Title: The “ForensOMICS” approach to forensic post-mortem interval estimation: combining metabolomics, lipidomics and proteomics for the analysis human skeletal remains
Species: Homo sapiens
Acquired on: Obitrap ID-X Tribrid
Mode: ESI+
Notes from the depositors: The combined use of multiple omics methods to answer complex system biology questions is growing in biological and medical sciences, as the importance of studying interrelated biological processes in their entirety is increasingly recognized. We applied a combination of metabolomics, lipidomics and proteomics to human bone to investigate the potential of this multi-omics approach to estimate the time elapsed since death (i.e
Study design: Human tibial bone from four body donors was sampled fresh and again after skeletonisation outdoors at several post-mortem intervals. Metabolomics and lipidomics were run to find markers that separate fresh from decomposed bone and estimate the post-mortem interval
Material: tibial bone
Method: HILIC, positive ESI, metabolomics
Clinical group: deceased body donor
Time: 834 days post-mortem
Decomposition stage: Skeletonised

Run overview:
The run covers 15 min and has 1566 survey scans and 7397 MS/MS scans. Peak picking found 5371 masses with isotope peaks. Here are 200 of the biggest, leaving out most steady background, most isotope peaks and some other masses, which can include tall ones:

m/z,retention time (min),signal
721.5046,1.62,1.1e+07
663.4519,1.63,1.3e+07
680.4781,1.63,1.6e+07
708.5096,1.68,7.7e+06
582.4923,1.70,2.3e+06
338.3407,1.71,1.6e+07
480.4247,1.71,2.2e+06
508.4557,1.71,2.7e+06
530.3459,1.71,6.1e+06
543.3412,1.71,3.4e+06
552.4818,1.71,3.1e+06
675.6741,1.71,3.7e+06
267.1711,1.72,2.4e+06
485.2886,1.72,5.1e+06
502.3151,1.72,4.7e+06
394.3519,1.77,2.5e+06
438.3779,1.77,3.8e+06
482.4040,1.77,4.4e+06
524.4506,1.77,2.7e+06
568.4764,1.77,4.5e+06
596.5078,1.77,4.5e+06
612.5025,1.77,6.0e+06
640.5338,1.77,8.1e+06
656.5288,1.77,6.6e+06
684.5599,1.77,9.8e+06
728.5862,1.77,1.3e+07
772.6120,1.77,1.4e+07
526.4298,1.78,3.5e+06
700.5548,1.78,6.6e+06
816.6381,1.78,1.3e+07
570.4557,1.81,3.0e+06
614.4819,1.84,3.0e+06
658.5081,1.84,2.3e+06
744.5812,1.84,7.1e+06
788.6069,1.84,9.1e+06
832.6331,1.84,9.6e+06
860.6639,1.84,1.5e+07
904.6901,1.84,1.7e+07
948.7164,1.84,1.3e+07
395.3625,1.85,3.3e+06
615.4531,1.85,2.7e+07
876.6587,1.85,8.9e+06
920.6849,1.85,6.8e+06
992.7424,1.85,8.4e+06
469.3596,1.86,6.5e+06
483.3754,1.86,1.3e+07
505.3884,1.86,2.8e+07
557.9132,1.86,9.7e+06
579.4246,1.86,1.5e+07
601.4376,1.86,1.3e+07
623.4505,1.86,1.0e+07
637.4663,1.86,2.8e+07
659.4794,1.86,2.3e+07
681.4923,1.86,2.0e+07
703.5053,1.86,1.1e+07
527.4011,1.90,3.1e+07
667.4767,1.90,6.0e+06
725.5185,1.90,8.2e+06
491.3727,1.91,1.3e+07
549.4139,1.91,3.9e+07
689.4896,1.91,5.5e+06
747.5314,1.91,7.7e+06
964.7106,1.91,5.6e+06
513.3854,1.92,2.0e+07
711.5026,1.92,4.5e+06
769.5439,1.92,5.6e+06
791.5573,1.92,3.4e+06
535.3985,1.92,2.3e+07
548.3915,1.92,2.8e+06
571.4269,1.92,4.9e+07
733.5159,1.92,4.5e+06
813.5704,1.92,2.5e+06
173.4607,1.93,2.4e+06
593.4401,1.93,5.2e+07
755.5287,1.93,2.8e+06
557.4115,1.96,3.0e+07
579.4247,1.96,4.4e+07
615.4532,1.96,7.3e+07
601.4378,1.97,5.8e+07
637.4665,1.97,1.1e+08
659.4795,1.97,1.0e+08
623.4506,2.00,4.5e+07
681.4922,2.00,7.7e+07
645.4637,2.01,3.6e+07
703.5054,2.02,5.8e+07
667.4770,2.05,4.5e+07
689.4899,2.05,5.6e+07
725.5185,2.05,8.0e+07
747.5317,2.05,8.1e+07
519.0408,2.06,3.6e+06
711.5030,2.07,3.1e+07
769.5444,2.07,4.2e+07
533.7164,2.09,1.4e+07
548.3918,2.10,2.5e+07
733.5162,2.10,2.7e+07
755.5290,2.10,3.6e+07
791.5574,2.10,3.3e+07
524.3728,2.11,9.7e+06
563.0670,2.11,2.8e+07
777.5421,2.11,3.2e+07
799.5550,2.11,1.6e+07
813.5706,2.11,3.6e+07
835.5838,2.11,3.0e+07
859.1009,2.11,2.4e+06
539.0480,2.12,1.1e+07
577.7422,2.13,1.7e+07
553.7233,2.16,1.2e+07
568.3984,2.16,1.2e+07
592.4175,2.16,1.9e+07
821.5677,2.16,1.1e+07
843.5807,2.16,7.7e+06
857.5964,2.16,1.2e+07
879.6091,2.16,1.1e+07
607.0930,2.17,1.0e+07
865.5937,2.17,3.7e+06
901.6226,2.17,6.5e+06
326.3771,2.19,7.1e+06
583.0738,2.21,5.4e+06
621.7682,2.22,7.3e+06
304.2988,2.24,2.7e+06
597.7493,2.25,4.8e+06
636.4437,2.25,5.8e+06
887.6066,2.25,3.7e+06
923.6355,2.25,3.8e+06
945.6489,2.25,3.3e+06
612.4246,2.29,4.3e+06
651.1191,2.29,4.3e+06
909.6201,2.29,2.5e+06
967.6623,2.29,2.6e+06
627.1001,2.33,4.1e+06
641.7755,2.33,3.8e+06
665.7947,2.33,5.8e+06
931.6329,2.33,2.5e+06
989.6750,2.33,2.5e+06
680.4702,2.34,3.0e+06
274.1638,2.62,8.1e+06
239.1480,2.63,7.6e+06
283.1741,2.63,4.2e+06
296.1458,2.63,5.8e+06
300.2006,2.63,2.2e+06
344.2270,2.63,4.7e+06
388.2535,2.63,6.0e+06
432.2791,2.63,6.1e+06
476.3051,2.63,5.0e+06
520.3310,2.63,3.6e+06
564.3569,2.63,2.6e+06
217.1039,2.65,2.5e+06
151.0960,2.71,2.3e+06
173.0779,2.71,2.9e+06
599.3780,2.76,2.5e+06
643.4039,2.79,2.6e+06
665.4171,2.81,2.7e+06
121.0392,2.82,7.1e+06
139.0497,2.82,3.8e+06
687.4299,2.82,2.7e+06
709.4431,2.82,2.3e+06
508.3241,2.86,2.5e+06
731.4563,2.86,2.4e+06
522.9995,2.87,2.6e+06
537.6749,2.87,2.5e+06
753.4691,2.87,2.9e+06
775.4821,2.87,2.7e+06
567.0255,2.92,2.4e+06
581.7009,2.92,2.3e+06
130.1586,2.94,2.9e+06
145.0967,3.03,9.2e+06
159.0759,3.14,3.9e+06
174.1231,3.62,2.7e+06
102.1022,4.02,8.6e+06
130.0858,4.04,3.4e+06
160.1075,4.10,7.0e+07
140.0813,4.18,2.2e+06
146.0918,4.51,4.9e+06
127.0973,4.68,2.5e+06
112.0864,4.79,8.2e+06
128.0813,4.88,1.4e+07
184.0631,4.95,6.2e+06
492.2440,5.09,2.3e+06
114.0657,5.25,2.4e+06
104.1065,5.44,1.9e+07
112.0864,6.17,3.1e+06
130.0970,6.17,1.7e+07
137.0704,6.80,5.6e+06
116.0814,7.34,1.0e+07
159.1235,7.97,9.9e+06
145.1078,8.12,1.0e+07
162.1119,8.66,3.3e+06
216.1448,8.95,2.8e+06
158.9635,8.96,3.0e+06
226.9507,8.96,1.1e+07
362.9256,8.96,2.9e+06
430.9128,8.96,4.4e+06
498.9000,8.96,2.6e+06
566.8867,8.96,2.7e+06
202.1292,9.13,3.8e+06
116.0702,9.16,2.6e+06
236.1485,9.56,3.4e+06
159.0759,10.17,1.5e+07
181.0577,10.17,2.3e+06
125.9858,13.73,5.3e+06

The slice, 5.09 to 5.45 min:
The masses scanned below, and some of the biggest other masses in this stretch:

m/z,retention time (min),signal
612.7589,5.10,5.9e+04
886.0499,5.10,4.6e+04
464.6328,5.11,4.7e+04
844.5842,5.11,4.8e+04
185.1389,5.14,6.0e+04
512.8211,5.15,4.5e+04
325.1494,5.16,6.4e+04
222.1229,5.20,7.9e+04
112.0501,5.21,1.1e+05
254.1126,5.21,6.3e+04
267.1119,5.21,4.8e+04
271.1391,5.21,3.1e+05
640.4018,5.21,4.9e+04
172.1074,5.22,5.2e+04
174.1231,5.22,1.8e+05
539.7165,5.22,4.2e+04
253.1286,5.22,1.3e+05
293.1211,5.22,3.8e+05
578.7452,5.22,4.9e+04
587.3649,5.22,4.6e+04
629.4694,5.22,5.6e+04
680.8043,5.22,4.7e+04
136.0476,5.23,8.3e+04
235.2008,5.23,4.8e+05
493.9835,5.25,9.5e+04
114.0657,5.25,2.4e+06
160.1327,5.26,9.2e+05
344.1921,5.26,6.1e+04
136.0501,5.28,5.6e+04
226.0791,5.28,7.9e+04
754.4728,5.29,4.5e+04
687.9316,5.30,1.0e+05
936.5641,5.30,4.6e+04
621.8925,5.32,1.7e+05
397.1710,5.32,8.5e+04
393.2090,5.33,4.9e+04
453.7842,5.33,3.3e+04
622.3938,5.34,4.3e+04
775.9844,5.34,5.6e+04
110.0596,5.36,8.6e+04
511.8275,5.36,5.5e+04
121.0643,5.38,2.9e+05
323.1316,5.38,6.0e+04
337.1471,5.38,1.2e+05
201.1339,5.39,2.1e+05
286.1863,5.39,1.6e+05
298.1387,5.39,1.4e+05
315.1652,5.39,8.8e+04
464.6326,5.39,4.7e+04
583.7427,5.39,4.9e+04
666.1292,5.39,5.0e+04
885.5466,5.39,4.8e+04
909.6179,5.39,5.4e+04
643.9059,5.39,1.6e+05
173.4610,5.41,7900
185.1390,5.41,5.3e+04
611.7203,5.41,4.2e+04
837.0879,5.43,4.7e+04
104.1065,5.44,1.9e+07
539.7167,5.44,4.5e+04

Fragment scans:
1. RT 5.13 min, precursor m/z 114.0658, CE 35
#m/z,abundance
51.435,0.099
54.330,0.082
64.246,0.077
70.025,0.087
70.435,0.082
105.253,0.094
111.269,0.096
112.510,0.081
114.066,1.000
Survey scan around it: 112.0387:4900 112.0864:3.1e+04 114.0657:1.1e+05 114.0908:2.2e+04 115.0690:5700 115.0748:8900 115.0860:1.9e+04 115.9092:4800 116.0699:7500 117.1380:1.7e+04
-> Tentative composition C4H8N3O+. A better scan would help confirm this.

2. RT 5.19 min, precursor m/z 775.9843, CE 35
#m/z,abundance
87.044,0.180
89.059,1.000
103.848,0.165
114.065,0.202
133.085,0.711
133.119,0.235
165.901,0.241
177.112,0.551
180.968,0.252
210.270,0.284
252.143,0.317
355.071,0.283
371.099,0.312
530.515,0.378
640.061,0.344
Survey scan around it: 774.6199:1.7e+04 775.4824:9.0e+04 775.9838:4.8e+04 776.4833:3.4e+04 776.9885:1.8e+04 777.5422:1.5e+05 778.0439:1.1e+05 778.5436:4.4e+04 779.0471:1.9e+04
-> Unknown. The spectrum may be mixed.

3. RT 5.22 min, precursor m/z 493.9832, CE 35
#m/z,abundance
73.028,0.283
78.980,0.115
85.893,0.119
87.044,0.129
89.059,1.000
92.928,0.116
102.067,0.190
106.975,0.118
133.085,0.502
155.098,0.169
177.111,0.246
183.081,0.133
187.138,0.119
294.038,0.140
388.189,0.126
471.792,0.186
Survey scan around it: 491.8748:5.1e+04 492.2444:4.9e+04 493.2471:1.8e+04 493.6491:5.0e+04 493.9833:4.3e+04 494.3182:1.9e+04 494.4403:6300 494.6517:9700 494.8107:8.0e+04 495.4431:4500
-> Not annotated. The spectrum may be mixed.

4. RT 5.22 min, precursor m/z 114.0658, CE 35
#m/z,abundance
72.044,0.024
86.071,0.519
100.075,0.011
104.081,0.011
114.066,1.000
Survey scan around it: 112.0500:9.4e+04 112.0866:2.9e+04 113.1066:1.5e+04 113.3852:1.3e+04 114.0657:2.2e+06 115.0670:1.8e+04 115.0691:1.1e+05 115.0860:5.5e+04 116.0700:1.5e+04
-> [M+H]+ of C4H7N3O; best candidate, uncertain: Creatinine, CN1CC(=O)NC1=N. Class: Carboxylic acids and derivatives.
Assigned peaks: 114.066 = precursor; 86.071 = C3H8N3+; 72.044 = C3H6NO+
Possible structures (probability): Creatinine, CN1CC(=O)NC1=N as [M+H]+: 0.53; Creatine, CN(CC(=O)O)C(=N)N as [M+H-H2O]+: 0.07; not listed: 0.40

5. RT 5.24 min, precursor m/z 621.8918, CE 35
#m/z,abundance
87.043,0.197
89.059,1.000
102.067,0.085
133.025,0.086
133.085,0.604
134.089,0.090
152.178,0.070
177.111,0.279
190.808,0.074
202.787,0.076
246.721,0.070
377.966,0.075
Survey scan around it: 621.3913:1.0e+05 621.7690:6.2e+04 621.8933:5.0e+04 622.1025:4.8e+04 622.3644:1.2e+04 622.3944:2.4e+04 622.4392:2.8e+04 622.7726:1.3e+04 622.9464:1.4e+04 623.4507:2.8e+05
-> Unknown. The spectrum may be mixed.

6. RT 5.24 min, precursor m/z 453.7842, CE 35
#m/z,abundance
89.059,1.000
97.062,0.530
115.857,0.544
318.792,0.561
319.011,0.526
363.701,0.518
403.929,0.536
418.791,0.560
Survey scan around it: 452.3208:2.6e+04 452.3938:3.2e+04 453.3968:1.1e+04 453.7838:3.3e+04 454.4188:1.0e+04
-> Reads as inorganic or metal-containing ion.

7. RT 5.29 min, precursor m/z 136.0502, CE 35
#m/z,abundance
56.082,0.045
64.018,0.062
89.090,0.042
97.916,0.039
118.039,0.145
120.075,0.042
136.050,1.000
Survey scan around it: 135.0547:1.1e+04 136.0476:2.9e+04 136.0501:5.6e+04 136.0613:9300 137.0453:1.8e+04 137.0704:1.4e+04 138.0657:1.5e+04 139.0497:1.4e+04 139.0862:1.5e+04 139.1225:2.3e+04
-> Likely formula C6H5N3O ([M+H]+, ion C6H6N3O+).
Assigned peaks: 136.050 = precursor; 118.039 = C6H4N3+; 64.018 = C4H2N+
Possible structures for C6H5N3O [M+H]+ (probability): 1-oxido-1H-pyrazolo[4,5-b]pyridin-1-ium, [O-][NH+]1N=Cc2ncccc21: 0.18; 1H-[1,2]oxazolo[4,3-c]pyridin-4-imine, N=c1nccc2[nH]occ1-2: 0.10; 1H-pyrazolo[3,4-b]pyridin-4-ol, Oc1ccnc2[nH]ncc12: 0.07; 3H-Imidazo[4,5-b]pyridine, 4-oxide, On1cccc2ncnc1-2: 0.04; not listed: 0.61

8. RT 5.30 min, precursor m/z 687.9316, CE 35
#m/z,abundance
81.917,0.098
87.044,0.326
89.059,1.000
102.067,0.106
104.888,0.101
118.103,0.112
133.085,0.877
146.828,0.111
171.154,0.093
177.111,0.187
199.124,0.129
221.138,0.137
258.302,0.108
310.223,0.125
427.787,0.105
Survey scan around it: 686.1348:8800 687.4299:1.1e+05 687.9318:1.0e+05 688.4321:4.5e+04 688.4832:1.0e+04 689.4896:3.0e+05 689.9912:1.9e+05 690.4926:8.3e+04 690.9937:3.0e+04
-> No annotation. The spectrum may be mixed.

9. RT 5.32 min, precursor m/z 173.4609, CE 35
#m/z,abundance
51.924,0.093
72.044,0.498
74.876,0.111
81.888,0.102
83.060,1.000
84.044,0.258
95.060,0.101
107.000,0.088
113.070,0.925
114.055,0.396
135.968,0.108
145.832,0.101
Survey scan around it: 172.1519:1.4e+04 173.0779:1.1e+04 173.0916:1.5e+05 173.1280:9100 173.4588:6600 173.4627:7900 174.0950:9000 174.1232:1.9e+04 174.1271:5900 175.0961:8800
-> Unassigned. The spectrum may be mixed.

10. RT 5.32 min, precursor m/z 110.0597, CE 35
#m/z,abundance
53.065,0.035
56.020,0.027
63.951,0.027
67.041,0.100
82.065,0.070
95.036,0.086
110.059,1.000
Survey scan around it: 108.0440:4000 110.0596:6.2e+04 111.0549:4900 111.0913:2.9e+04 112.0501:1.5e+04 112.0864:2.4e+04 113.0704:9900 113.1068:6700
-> Likely formula C6H7NO ([M+H]+, ion C6H8NO+).
Assigned peaks: 110.059 = precursor; 95.036 = C5H5NO+•; 82.065 = C5H8N+
Possible structures for C6H7NO [M+H]+ (probability): 1-Methyl-2-pyridone, Cn1ccccc1=O: 0.15; Cn1cccc1C=O: 0.11; not listed: 0.74

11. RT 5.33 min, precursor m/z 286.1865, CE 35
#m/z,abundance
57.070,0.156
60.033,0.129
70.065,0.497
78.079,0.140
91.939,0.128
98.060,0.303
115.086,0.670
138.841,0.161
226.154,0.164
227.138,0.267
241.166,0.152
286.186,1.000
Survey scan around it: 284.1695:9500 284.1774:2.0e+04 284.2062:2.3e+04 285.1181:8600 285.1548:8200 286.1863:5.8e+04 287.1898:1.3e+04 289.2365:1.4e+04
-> Tentative composition C12H24N5O3+. A better scan would help confirm this.
Assigned peaks: 286.186 = precursor; 241.166 = C11H21N4O2+; 227.138 = C11H19N2O3+; 226.154 = C11H20N3O2+; 115.086 = C5H11N2O+; 98.060 = C5H8NO+; 70.065 = C4H8N+; 57.070 = C4H9+

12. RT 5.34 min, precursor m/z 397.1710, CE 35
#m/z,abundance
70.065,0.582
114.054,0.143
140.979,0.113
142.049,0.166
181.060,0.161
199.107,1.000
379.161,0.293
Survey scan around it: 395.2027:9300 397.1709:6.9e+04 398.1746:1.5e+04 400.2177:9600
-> Tentative composition C17H25N4O7+.
Assigned peaks: 199.107 = C9H15N2O3+; 181.060 = C8H9N2O3+; 142.049 = C6H8NO3+; 114.054 = C5H8NO2+; 70.065 = C4H8N+

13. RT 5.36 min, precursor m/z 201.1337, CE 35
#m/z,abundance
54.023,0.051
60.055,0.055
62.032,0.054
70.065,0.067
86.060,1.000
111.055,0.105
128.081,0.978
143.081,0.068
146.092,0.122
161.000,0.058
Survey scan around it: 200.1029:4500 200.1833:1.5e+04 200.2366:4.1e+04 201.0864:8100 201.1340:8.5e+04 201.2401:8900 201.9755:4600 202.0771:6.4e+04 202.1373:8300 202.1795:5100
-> Composition C8H17N4O2+; not identified further.
Assigned peaks: 146.092 = C5H12N3O2+; 143.081 = C6H11N2O2+; 128.081 = C5H10N3O+; 111.055 = C5H7N2O+; 86.060 = C4H8NO+; 70.065 = C4H8N+

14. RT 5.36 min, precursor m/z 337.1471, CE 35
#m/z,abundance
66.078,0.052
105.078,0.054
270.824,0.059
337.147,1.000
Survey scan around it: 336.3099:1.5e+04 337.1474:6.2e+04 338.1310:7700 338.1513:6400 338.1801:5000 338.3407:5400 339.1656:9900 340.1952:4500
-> Composition C13H22N4NaO5+; not identified further. This ion alone may not settle the call.

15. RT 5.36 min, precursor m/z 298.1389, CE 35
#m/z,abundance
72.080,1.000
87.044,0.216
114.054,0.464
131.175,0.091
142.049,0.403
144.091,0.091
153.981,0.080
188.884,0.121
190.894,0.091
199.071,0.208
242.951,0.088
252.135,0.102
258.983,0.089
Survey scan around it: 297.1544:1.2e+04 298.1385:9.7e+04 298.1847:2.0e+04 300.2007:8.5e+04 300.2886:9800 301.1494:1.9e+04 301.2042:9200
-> Composition C13H20N3O5+; not identified further.
Assigned peaks: 199.071 = C8H11N2O4+; 142.049 = C6H8NO3+; 114.054 = C5H8NO2+; 87.044 = C4H7O2+; 72.080 = C4H10N+

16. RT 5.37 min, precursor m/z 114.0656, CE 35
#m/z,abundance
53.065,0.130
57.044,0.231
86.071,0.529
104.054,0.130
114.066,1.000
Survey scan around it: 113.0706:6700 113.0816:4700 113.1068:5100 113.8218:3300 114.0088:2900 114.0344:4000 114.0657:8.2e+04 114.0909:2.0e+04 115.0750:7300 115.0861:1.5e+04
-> Likely formula C4H7N3O ([M+H]+, ion C4H8N3O+).
Assigned peaks: 114.066 = precursor; 86.071 = C3H8N3+; 57.044 = C2H5N2+
Possible structures for C4H7N3O [M+H]+ (probability): Creatinine, CN1CC(=O)NC1=N: 0.34; not listed: 0.66

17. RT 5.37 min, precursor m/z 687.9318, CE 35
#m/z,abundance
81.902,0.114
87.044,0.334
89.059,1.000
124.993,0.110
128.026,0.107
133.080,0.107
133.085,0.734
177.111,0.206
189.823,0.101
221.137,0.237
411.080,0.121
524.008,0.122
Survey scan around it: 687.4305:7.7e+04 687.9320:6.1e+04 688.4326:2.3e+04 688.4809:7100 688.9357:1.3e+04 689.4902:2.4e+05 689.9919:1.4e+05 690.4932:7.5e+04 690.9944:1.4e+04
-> No annotation. The spectrum may be mixed.

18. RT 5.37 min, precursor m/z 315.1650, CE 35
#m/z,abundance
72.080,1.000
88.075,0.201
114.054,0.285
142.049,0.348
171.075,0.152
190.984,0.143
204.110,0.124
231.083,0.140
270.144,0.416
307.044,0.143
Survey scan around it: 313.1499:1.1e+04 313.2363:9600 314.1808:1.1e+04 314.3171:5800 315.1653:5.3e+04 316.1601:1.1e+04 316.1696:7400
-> Composition C13H23N4O5+; not identified further.
Assigned peaks: 270.144 = C12H20N3O4+; 231.083 = C8H13N3O5+•; 171.075 = C7H11N2O3+; 142.049 = C6H8NO3+; 114.054 = C5H8NO2+; 88.075 = C4H10NO+; 72.080 = C4H10N+

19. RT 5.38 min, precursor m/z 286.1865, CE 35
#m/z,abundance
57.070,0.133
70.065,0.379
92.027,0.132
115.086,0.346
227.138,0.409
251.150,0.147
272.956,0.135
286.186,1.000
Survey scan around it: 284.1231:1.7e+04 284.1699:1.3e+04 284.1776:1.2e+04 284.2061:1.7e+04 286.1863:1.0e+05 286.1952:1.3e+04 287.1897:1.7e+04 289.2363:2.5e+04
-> Tentative composition C12H24N5O3+.
Assigned peaks: 286.186 = precursor; 227.138 = C11H19N2O3+; 115.086 = C5H11N2O+; 70.065 = C4H8N+; 57.070 = C4H9+

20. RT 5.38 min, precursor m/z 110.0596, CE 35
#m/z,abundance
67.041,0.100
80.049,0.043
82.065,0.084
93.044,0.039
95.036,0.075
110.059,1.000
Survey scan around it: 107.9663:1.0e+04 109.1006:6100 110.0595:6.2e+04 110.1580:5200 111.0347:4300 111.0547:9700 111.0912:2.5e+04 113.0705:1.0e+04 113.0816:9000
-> Likely formula C6H7NO ([M+H]+, ion C6H8NO+).
Assigned peaks: 110.059 = precursor; 95.036 = C5H5NO+•; 82.065 = C5H8N+; 80.049 = C5H6N+
Possible structures for C6H7NO [M+H]+ (probability): 1-Methyl-2-pyridone, Cn1ccccc1=O: 0.19; 3-Hydroxy-2-methylpyridine, Cc1ncccc1O: 0.03; not listed: 0.78

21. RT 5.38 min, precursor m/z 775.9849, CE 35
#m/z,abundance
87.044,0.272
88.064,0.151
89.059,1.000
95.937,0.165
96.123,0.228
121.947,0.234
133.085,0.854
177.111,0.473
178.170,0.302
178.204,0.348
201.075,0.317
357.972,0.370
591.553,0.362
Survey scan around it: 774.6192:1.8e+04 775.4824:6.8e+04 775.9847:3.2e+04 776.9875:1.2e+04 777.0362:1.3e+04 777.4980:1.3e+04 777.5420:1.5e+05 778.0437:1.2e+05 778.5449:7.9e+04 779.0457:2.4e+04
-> Unassigned. The spectrum may be mixed.

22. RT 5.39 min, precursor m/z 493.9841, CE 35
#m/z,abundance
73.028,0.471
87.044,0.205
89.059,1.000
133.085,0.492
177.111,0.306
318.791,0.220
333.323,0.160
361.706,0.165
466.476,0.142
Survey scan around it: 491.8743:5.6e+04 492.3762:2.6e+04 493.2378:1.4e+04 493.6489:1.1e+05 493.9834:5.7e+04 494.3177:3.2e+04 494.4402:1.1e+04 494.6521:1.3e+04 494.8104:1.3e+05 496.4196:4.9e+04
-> Unknown. The spectrum may be mixed.

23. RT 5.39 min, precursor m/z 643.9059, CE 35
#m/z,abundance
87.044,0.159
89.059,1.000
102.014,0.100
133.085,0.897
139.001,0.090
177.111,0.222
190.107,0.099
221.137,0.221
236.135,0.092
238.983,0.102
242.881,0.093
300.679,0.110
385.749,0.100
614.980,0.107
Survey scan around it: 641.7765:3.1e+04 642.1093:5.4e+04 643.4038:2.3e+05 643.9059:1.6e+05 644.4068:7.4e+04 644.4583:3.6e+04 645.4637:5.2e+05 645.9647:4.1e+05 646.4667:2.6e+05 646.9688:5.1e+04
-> No confident match or formula. The spectrum may be mixed.

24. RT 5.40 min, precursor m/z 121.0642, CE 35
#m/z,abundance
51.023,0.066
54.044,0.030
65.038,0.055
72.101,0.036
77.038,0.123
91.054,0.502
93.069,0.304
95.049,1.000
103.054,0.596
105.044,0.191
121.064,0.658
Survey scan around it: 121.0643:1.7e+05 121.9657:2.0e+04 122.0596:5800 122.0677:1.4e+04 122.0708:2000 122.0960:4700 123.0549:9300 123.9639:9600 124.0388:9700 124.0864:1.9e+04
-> Composition C8H9O+; not identified further.
Assigned peaks: 121.064 = precursor; 103.054 = C8H7+; 95.049 = C6H7O+; 93.069 = C7H9+; 91.054 = C7H7+; 77.038 = C6H5+; 65.038 = C5H5+; 51.023 = C4H3+

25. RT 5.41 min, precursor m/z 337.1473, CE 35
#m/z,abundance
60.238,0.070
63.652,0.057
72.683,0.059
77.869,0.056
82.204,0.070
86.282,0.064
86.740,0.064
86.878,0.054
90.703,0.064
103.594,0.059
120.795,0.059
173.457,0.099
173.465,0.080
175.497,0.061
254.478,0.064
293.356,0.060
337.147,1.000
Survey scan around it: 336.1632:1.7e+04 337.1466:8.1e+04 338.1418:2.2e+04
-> Composition C13H22N4NaO5+; not identified further. This ion alone may not settle the call.

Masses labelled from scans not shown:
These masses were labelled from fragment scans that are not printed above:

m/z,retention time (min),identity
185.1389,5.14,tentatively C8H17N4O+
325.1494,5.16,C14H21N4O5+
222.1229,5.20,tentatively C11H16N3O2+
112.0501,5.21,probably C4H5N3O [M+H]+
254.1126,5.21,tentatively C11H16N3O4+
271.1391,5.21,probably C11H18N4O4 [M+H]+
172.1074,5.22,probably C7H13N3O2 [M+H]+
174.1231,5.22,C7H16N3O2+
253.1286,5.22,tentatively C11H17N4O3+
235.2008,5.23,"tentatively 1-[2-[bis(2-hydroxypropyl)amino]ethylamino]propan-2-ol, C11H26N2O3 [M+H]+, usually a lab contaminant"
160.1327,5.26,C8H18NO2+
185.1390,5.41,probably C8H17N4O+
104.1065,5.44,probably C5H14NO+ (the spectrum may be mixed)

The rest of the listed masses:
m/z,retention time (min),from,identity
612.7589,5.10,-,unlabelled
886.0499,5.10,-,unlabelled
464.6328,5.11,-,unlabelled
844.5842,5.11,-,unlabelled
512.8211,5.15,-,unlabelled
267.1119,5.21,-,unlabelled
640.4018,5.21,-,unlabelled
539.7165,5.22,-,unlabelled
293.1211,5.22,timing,probably [M+Na]+ of the molecule that gives 271.1391 (C11H18N4O4)
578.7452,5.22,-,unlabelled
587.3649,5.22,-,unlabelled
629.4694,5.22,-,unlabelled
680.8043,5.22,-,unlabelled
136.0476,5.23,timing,probably [M+Na]+ of the molecule that gives 114.0657 (tentatively Creatinine)
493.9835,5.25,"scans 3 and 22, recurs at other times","unlabelled (perhaps background, or a peak's tail)"
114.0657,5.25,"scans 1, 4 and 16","tentatively Creatinine, C4H7N3O [M+H]+"
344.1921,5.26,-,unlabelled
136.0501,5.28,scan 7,probably C6H5N3O [M+H]+
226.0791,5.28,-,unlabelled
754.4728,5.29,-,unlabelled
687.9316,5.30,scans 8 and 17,unlabelled
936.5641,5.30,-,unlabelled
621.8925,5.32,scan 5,unlabelled
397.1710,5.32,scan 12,tentatively C17H25N4O7+
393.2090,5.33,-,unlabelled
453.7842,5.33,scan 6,probably an inorganic or metal-containing ion
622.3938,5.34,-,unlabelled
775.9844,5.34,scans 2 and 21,unlabelled
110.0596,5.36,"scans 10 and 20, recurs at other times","probably C6H7NO [M+H]+ (perhaps background, or a peak's tail)"
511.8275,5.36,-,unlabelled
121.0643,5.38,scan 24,C8H9O+
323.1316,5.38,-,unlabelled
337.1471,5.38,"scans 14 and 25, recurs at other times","probably C13H22N4NaO5+ (perhaps background, or a peak's tail)"
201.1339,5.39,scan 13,C8H17N4O2+
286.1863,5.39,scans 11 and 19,tentatively C12H24N5O3+
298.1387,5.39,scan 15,C13H20N3O5+
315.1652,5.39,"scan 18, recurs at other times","C13H23N4O5+ (perhaps background, or a peak's tail)"
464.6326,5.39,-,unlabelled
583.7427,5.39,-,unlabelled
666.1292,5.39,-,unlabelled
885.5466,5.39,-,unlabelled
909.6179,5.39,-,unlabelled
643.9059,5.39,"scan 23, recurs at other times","unlabelled (perhaps background, or a peak's tail)"
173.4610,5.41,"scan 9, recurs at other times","unlabelled (perhaps background, or a peak's tail)"
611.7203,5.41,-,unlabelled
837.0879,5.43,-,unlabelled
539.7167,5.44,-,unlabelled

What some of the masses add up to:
- At 5.21 min, 2 masses probably come from one molecule, C11H18N4O4: 271.1391 [M+H]+ and 293.1211 [M+Na]+.
- At 5.25 min, 2 masses probably come from one molecule, tentatively Creatinine (C4H7N3O): 114.0657 [M+H]+ and 136.0476 [M+Na]+.